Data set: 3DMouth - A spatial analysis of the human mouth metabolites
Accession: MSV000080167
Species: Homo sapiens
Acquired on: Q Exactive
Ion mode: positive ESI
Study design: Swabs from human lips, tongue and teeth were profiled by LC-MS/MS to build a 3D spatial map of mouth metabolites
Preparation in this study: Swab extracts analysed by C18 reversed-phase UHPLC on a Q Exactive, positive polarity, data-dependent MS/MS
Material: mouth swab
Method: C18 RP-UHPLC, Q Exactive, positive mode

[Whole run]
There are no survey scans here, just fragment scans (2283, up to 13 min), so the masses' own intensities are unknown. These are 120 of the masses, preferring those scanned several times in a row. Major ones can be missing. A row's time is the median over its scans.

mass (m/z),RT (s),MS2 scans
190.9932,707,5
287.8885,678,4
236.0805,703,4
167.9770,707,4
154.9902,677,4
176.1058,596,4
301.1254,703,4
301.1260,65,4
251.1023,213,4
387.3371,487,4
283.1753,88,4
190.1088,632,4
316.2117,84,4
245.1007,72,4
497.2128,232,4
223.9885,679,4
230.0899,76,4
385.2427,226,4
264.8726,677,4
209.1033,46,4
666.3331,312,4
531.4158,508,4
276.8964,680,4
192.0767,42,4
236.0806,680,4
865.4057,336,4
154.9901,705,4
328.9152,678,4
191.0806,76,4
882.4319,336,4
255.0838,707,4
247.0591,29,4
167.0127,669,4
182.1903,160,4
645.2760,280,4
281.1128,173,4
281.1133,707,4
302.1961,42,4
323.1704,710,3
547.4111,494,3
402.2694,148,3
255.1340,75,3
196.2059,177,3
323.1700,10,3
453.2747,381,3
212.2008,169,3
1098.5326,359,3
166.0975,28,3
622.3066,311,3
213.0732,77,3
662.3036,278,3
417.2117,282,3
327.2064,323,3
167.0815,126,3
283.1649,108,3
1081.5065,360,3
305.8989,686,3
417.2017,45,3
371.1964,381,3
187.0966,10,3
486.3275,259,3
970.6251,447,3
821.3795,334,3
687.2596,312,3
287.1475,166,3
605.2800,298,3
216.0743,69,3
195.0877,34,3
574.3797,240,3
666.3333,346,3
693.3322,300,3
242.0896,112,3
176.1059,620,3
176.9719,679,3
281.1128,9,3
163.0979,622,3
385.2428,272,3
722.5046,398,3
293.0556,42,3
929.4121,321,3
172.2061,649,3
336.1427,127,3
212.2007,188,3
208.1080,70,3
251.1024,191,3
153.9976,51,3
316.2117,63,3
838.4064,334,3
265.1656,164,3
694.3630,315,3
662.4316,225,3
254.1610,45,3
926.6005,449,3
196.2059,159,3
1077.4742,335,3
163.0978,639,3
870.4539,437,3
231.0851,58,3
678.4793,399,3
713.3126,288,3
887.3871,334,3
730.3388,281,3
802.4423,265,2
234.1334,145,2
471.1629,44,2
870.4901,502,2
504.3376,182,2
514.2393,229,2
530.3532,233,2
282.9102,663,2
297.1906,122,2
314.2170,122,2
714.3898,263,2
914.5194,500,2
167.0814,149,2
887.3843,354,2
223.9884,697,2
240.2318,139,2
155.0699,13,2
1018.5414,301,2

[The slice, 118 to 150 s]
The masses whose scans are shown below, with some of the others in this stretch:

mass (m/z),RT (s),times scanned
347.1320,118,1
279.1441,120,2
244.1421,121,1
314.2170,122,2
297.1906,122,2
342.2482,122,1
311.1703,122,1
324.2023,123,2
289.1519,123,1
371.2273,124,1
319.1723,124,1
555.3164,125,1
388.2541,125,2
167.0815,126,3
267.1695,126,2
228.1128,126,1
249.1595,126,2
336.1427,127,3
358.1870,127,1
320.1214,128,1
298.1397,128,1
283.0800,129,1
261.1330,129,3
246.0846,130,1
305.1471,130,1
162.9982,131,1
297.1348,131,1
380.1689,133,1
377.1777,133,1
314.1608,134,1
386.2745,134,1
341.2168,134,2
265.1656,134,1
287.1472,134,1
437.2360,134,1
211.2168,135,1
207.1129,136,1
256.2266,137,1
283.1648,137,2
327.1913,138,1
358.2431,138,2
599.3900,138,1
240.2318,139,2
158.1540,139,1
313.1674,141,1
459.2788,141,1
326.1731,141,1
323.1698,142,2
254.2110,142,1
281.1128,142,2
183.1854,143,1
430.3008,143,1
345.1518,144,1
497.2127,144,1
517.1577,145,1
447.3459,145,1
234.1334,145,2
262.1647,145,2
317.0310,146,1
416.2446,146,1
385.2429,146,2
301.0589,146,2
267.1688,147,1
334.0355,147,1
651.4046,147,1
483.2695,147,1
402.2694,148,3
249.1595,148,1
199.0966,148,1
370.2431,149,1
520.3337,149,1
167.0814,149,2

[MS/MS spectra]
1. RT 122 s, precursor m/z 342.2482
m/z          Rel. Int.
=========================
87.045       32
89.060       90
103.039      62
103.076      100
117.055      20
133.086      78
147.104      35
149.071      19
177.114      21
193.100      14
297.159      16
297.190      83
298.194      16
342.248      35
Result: Tentative composition C15H36NO7+. This scan alone may not settle the call. Estimated probability 0.76.
Annotated peaks:
87.045 C4H7O2+
89.060 C4H9O2+
103.039 C4H7O3+
103.076 C5H11O2+
117.055 C5H9O3+
177.114 C11H15NO+•
297.190 C13H29O7+ (loss of C2H7N)
342.248 C15H36NO7+ (precursor)

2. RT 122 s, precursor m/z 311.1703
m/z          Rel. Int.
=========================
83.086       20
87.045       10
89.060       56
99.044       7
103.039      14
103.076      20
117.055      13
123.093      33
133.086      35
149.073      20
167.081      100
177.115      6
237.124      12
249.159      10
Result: Tentative composition C13H27O8+. Estimated probability 0.69.
Annotated peaks:
83.086 C6H11+
87.045 C4H7O2+
89.060 C4H9O2+
99.044 C5H7O2+
103.039 C4H7O3+
103.076 C5H11O2+
117.055 C5H9O3+ (loss of C8H18O5)

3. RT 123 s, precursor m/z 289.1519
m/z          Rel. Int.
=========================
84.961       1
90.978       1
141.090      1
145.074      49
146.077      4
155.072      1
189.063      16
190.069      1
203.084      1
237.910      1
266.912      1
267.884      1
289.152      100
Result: Tentative composition C14H22N2NaO3+. Estimated probability 0.69.
Annotated peaks:
145.074 C7H10N2Na+ (loss of C7H12O3)
189.063 C8H10N2NaO2+ (loss of C6H12O)
289.152 C14H22N2NaO3+ (precursor)

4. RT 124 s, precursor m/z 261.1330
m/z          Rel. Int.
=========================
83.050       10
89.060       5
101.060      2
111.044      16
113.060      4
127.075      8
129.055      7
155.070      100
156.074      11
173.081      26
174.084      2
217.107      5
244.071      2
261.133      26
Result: Likely magnesium adduct ion: MgC12H19N3O2+. Estimated probability 0.65.

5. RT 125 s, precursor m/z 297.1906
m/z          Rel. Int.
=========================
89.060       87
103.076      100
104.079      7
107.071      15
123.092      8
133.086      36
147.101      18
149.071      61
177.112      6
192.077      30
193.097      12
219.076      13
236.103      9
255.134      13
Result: [M+H]+ of C13H28O7; a weak lead is hexaethylene glycol monomethyl ether, COCCOCCOCCOCCOCCOCCO or something close to it. Estimated probability 0.52. Likely class: Organooxygen compounds.
Ranked candidates for C13H28O7 [M+H]+:
hexaethylene glycol monomethyl ether, COCCOCCOCCOCCOCCOCCO, p=0.44
something else, p=0.56
Annotated peaks:
89.060 C4H9O2+
103.076 C5H11O2+ (loss of C8H18O5)
107.071 C4H11O3+ (loss of C9H18O4)
147.101 C7H15O3+ (loss of C6H14O4)
177.112 C8H17O4+ (loss of C5H12O3)

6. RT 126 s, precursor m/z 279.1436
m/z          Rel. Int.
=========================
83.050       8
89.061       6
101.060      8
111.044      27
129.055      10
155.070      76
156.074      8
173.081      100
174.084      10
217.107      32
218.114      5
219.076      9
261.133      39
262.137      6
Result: [M+H]+ of C12H22O7; a weak lead is O=C(CCCCC(=O)OCCOCCO)OCCO or something close to it. Estimated probability 0.52. Likely class: Fatty Acyls.
Ranked candidates for C12H22O7 [M+H]+:
O=C(CCCCC(=O)OCCOCCO)OCCO, p=0.27
6-[2-[2-(2-hydroxyethoxy)ethoxy]ethoxy]-6-oxohexanoic acid, O=C(O)CCCCC(=O)OCCOCCOCCO, p=0.03
something else, p=0.70
Annotated peaks:
83.050 C5H7O+ (loss of C7H16O6)
101.060 C5H9O2+ (loss of C7H14O5)
111.044 C6H7O2+
129.055 C6H9O3+ (loss of C6H14O4)
173.081 C8H13O4+ (loss of C4H10O3)
217.107 C10H17O5+ (loss of C2H6O2)
261.133 C12H21O6+ (loss of H2O)

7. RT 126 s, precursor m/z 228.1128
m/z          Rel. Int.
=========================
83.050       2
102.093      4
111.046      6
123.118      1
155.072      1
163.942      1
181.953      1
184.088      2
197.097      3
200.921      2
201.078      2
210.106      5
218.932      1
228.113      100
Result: Tentative composition C13H14N3O+. This scan alone may not settle the call.

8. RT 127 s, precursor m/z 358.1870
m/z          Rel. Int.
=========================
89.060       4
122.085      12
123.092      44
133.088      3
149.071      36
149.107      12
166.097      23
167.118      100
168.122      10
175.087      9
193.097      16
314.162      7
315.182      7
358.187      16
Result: C18H24N5O3+; most likely C18H23N5O3 as [M+H]+. No structure assigned. Estimated probability 0.87.
Annotated peaks:
123.092 C7H11N2+
149.071 C8H9N2O+
149.107 C9H13N2+
166.097 C8H12N3O+ (loss of C10H12N2O2)
167.118 C9H15N2O+ (loss of C9H9N3O2)
175.087 C10H11N2O+ (loss of C8H13N3O2)
193.097 C10H13N2O2+ (loss of C8H11N3O)
314.162 C16H20N5O2+ (loss of C2H4O)
315.182 C17H23N4O2+ (loss of HNCO)
358.187 C18H24N5O3+ (precursor)

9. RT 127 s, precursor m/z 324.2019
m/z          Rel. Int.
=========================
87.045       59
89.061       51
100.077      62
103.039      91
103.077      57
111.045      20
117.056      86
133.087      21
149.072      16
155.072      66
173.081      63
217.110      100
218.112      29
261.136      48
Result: The ion is C14H30NO7+. Estimated probability 0.95.
Annotated peaks:
87.045 C4H7O2+
89.061 C4H9O2+
103.039 C4H7O3+
103.077 C5H11O2+
111.045 C6H7O2+
173.081 C8H13O4+

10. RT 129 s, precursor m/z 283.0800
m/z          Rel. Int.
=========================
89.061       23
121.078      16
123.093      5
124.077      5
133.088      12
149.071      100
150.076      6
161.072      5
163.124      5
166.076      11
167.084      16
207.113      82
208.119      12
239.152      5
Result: Fragments with one fitting formula: 124.077 C7H10NO+. No confident formula. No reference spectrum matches.

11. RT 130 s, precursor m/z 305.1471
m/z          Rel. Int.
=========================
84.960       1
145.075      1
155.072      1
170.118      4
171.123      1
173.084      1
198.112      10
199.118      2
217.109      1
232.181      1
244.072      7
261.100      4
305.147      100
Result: C14H22N2NaO4+; most likely C14H22N2O4 as [M+Na]+. No structure assigned. This ion alone may not settle the call. Estimated probability 0.81.
Annotated peaks:
145.075 C7H10N2Na+ (loss of C7H12O4)
170.118 C9H16NO2+ (loss of C5H6NNaO2)
198.112 C10H16NO3+ (loss of C4H6NNaO)
261.100 C12H16NNaO4+•
305.147 C14H22N2NaO4+ (precursor)

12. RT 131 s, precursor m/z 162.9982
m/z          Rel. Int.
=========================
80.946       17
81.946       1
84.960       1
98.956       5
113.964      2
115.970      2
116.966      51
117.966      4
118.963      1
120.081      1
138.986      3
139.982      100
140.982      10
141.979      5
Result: Likely inorganic or metal-containing ion. Estimated probability 0.80.

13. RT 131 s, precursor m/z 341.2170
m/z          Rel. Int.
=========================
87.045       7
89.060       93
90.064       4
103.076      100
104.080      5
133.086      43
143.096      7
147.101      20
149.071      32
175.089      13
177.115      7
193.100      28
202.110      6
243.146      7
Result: C15H33O8+; most likely C15H32O8 as [M+H]+. No structure assigned. Estimated probability 0.98. Likely class: Organooxygen compounds.
Ranked candidates for C15H32O8 [M+H]+:
COCCOCCOCCOCCOCCOCCOCCO, p=0.27
something else, p=0.73
Annotated peaks:
87.045 C4H7O2+
89.060 C4H9O2+
103.076 C5H11O2+
147.101 C7H15O3+ (loss of C8H18O5)

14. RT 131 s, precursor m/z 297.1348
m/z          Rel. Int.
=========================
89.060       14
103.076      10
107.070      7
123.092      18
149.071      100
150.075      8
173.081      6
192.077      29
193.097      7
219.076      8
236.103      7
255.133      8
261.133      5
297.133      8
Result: Tentative composition C16H17N4O2+. This ion alone may not settle the call. Estimated probability 0.73.
Annotated peaks:
103.076 C5H11O2+ (loss of C11H6N4)
123.092 C7H11N2+ (loss of C9H6N2O2)
149.071 C8H9N2O+ (loss of C8H8N2O)
192.077 C9H10N3O2+ (loss of C7H7N)
193.097 C10H13N2O2+ (loss of C6H4N2)
297.133 C16H17N4O2+ (precursor)

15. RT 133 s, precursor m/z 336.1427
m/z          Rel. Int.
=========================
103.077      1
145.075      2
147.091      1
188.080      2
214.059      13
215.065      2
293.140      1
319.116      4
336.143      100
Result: Tentative composition C16H19N5NaO2+. This ion alone may not settle the call. Estimated probability 0.74.
Annotated peaks:
103.077 C5H11O2+
145.075 C9H9N2+ (loss of C7H10N3NaO2)
147.091 C9H11N2+ (loss of C7H8N3NaO2)
188.080 C8H11N3NaO+ (loss of C8H8N2O)
214.059 C9H9N3NaO2+ (loss of C7H10N2)
293.140 C15H18N4NaO+ (loss of HNCO)
319.116 C16H16N4NaO2+ (loss of NH3)
336.143 C16H19N5NaO2+ (precursor)

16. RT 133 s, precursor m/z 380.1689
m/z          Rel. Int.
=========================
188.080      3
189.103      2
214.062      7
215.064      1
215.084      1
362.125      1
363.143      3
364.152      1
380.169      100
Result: C18H23N5NaO3+; most likely C18H23N5O3 as [M+Na]+. No structure assigned. This ion alone may not settle the call. Estimated probability 0.71.
Annotated peaks:
189.103 C11H13N2O+ (loss of C7H10N3NaO2)
363.143 C18H20N4NaO3+ (loss of NH3)
364.152 C18H21N4NaO3+•
380.169 C18H23N5NaO3+ (precursor)

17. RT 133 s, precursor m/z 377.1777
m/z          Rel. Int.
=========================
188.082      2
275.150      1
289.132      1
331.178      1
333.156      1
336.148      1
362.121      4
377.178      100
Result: The ion is C15H30NaO9+. This ion alone may not settle the call.

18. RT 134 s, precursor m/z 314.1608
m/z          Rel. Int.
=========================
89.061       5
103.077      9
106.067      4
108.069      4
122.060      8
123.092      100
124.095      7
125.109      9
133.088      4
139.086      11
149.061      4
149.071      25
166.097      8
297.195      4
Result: Tentative composition C16H20N5O2+. Estimated probability 0.75.
Annotated peaks:
122.060 C7H8NO+ (loss of C9H12N4O)
123.092 C7H11N2+ (loss of C9H9N3O2)
139.086 C7H11N2O+ (loss of C9H9N3O)
149.061 C9H9O2+ (loss of C7H11N5)
149.071 C8H9N2O+ (loss of C8H11N3O)
166.097 C8H12N3O+ (loss of C8H8N2O)

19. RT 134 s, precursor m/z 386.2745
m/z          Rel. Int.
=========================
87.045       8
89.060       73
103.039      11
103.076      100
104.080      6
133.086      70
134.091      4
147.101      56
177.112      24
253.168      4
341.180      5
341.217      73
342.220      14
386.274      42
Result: Tentative composition C17H40NO8+. Estimated probability 0.59.
Annotated peaks:
87.045 C4H7O2+
89.060 C4H9O2+
103.039 C4H7O3+
103.076 C5H11O2+
147.101 C7H15O3+
177.112 C8H17O4+
341.217 C15H33O8+ (loss of C2H7N)
386.274 C17H40NO8+ (precursor)

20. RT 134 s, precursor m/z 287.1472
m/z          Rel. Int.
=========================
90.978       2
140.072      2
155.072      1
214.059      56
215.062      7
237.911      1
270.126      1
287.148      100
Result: Tentative composition C13H20N4NaO2+. This ion alone may not settle the call. Estimated probability 0.74.
Annotated peaks:
214.059 C9H9N3NaO2+ (loss of C4H11N)
287.148 C13H20N4NaO2+ (precursor)

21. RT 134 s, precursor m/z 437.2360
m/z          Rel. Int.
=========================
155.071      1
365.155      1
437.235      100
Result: Likely Nonaethylene glycol, OCCOCCOCCOCCOCCOCCOCCOCCOCCO (C18H38O10, [M+Na]+). Estimated probability 0.86. Likely class: Organooxygen compounds. This ion alone may not settle the call.

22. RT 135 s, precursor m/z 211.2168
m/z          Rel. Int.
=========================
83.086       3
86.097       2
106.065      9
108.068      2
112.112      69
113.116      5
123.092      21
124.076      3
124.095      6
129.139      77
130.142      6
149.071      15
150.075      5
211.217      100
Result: C13H27N2+; most likely C13H26N2 as [M+H]+. No structure assigned. Estimated probability 0.87.
Annotated peaks:
83.086 C6H11+ (loss of C7H16N2)
112.112 C7H14N+ (loss of C6H13N)
129.139 C7H17N2+ (loss of C6H10)
211.217 C13H27N2+ (precursor)

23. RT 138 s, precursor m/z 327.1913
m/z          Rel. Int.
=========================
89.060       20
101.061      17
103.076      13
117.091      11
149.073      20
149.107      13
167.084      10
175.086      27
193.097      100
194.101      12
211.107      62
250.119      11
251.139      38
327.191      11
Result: Fragments with one fitting formula: 149.107 C9H13N2+, 89.060 C4H9O2+. Commonly read as 89.060 (polyethylene glycol unit), though other structures fit. Formula candidates: C16H27N2O5+, score 0.28. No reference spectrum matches.

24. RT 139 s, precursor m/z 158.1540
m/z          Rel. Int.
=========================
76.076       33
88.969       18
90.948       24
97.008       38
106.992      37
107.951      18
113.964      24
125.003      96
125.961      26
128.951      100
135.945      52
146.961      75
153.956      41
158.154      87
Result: C9H20NO+; most likely C9H19NO as [M+H]+. No structure assigned. Some main peaks are unassigned, so the spectrum may be mixed.

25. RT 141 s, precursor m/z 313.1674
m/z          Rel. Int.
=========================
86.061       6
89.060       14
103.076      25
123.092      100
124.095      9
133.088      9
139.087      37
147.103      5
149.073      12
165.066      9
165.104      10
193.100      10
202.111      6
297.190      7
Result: Fragments with one fitting formula: 123.092 C7H11N2+, 89.060 C4H9O2+. Formula candidates: C15H26N2O3P+, score 0.21. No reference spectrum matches.

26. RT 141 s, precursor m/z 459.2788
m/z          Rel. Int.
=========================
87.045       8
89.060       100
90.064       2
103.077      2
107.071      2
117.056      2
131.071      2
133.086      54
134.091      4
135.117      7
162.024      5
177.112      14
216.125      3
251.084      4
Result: Likely decaethylene glycol, OCCOCCOCCOCCOCCOCCOCCOCCOCCOCCO (C20H42O11, [M+H]+). Estimated probability 0.89. Likely class: Organooxygen compounds.
Ranked candidates for C20H42O11 [M+H]+:
decaethylene glycol, OCCOCCOCCOCCOCCOCCOCCOCCOCCOCCO, p=0.89
something else, p=0.11
Annotated peaks:
87.045 C4H7O2+
89.060 C4H9O2+
135.117 C10H15+
177.112 C8H17O4+

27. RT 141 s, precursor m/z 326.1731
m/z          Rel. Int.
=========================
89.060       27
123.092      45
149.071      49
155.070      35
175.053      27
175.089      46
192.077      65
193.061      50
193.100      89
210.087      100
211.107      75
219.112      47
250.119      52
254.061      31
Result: Tentative composition C15H24N3O5+. The call may need more than this one scan. Estimated probability 0.53.
Annotated peaks:
89.060 C4H9O2+
123.092 C7H11N2+
149.071 C8H9N2O+ (loss of C7H15NO4)
192.077 C9H10N3O2+ (loss of C6H14O3)
193.061 C9H9N2O3+ (loss of C6H15NO2)
210.087 C9H12N3O3+ (loss of C6H12O2)
211.107 C10H15N2O3+ (loss of C5H9NO2)
219.112 C12H15N2O2+ (loss of C3H9NO3)
250.119 C12H16N3O3+ (loss of C3H8O2)

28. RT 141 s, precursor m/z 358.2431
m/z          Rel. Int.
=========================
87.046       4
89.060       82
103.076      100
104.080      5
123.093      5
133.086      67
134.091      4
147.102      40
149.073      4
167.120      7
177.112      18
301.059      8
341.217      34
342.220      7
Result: Likely COCCOCCOCCOCCOCCOCCOCCO (C15H32O8, [M+NH4]+). Estimated probability 0.76. Likely class: Organooxygen compounds.
Ranked candidates for C15H32O8 [M+NH4]+:
COCCOCCOCCOCCOCCOCCOCCO, p=0.76
something else, p=0.24
Annotated peaks:
89.060 C4H9O2+
103.076 C5H11O2+
147.102 C7H15O3+
177.112 C8H17O4+
341.217 C15H33O8+ (loss of NH3)

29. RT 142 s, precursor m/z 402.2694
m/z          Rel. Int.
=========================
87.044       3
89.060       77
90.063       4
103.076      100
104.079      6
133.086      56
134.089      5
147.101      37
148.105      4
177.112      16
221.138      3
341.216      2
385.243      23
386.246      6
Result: Likely COCCOCCOCCOCCOCCOCCOCCOCCO (C17H36O9, [M+NH4]+). Estimated probability 0.77. Likely class: Organooxygen compounds.
Ranked candidates for C17H36O9 [M+NH4]+:
COCCOCCOCCOCCOCCOCCOCCOCCO, p=0.77
something else, p=0.23
Annotated peaks:
89.060 C4H9O2+
103.076 C5H11O2+
147.101 C7H15O3+
177.112 C8H17O4+
385.243 C17H37O9+ (loss of NH3)

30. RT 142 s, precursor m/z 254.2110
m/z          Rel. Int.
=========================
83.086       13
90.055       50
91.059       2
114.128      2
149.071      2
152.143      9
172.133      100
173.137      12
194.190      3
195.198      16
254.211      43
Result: Tentative composition C15H28NO2+. Estimated probability 0.55.
Annotated peaks:
83.086 C6H11+ (loss of C9H17NO2)
90.055 C3H8NO2+ (loss of C12H20)
152.143 C10H18N+ (loss of C5H10O2)
172.133 C9H18NO2+ (loss of C6H10)
254.211 C15H28NO2+ (precursor)

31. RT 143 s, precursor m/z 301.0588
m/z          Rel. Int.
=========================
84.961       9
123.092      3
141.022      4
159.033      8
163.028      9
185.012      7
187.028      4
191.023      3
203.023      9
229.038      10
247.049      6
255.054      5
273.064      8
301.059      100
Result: Likely metal adduct ion. Estimated probability 0.79.

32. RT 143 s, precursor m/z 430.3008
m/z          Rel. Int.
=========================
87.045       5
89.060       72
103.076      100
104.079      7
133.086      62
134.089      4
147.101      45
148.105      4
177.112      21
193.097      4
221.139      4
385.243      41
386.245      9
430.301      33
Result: Precursor loses C2H7N to 385.243. Fragments with one fitting formula: 89.060 C4H9O2+. Commonly read as 89.060 (polyethylene glycol unit), though other structures fit. No confident formula. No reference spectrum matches.

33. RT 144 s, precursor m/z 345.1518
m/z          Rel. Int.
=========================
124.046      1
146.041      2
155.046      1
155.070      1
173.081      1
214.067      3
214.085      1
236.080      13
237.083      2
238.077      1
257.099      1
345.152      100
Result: The ion is C14H26NaO8+. This ion alone may not settle the call.

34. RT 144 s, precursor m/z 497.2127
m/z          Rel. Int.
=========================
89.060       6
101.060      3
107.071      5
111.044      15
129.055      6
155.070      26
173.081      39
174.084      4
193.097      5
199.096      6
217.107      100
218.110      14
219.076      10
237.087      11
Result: Likely magnesium adduct ion: MgC17H37N4O9S+. Estimated probability 0.82.

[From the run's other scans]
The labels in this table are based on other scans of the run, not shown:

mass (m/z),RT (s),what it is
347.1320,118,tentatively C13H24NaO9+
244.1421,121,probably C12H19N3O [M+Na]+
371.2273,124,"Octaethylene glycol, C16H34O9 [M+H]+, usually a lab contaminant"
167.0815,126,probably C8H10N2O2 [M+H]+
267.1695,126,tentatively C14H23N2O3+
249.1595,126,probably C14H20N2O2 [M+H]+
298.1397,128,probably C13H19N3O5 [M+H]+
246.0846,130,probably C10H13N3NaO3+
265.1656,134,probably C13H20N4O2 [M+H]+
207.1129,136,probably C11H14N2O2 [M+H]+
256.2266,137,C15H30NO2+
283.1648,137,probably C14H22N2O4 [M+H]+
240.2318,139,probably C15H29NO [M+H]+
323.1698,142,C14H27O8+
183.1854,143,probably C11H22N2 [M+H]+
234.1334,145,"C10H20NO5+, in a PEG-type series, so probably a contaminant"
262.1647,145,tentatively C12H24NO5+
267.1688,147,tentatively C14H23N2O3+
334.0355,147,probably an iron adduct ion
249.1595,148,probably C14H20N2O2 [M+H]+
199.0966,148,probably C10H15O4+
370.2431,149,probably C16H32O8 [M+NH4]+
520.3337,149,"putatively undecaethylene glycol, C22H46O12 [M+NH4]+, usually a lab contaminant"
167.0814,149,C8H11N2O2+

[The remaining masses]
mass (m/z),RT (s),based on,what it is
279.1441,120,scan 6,"tentatively O=C(CCCCC(=O)OCCOCCO)OCCO or an isomer, C12H22O7 [M+H]+, usually a lab contaminant"
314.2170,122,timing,"probably [M+NH4]+ of the molecule that gives 297.1906 (tentatively hexaethylene glycol monomethyl ether or an isomer), usually a lab contaminant"
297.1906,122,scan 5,"tentatively hexaethylene glycol monomethyl ether or an isomer, C13H28O7 [M+H]+, usually a lab contaminant"
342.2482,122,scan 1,"tentatively C15H36NO7+, in a PEG-type series, so probably a contaminant"
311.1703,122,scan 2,tentatively C13H27O8+
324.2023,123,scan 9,C14H30NO7+
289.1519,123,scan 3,tentatively C14H22N2NaO3+
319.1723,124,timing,"probably [M+Na]+ of the molecule that gives 297.1906 (tentatively hexaethylene glycol monomethyl ether or an isomer), usually a lab contaminant"
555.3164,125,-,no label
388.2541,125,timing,"probably [M+NH4]+ of the molecule that gives 371.2273 (Octaethylene glycol), usually a lab contaminant"
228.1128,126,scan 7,tentatively C13H14N3O+
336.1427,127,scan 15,tentatively C16H19N5NaO2+
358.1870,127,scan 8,probably C18H23N5O3 [M+H]+
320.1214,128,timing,probably [M+Na]+ of the molecule that gives 298.1397 (C13H19N3O5)
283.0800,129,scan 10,no label
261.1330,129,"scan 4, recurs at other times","probably a magnesium adduct ion (perhaps background, or a peak's tail)"
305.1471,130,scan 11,probably C14H22N2O4 [M+Na]+
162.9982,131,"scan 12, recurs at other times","probably an inorganic or metal-containing ion (perhaps background, or a peak's tail)"
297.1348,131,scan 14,tentatively C16H17N4O2+
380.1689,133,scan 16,probably C18H23N5O3 [M+Na]+
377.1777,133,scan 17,probably C15H30NaO9+
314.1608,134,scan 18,tentatively C16H20N5O2+
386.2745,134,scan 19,"tentatively C17H40NO8+, in a PEG-type series, so probably a contaminant"
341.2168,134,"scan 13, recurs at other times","probably C15H32O8 [M+H]+ (perhaps background, or a peak's tail)"
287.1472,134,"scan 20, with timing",probably [M+Na]+ of the molecule that gives 265.1656 (C13H20N4O2)
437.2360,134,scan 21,"likely Nonaethylene glycol, C18H38O10 [M+Na]+, usually a lab contaminant"
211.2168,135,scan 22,probably C13H26N2 [M+H]+
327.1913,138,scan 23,no label
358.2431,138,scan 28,"likely COCCOCCOCCOCCOCCOCCOCCO, C15H32O8 [M+NH4]+, usually a lab contaminant"
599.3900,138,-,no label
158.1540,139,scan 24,probably C9H19NO [M+H]+ (the spectrum may be mixed)
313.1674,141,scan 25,no label
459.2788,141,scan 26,"likely decaethylene glycol, C20H42O11 [M+H]+, usually a lab contaminant"
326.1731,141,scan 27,tentatively C15H24N3O5+
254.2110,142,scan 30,tentatively C15H28NO2+
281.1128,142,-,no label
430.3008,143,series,"probably a PEG-type polymer or detergent, one of a series with steps of C2H4O"
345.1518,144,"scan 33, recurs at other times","probably C14H26NaO8+ (perhaps background, or a peak's tail)"
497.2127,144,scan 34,probably a magnesium adduct ion
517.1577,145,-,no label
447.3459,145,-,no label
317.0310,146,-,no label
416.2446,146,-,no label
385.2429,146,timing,"probably [M+H]+ of the molecule that gives 402.2694 (likely COCCOCCOCCOCCOCCOCCOCCOCCO), usually a lab contaminant"
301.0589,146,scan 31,probably a metal adduct ion
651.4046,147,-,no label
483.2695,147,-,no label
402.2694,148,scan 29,"likely COCCOCCOCCOCCOCCOCCOCCOCCO, C17H36O9 [M+NH4]+, usually a lab contaminant"

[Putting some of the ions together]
- At 122 s, 3 masses probably come from one molecule, tentatively hexaethylene glycol monomethyl ether or an isomer (C13H28O7), usually a lab contaminant: 297.1906 [M+H]+, 319.1723 [M+Na]+ and 314.2170 [M+NH4]+.
- At 124 s, 2 masses probably come from one molecule, Octaethylene glycol (C16H34O9), usually a lab contaminant: 371.2273 [M+H]+ and 388.2541 [M+NH4]+.
- At 128 s, 2 masses probably come from one molecule, C13H19N3O5: 298.1397 [M+H]+ and 320.1214 [M+Na]+.
- At 134 s, 2 masses probably come from one molecule, C13H20N4O2: 265.1656 [M+H]+ and 287.1472 [M+Na]+.
- At 148 s, 2 masses probably come from one molecule, likely COCCOCCOCCOCCOCCOCCOCCOCCO (C17H36O9), usually a lab contaminant: 402.2694 [M+NH4]+ and 385.2429 [M+H]+.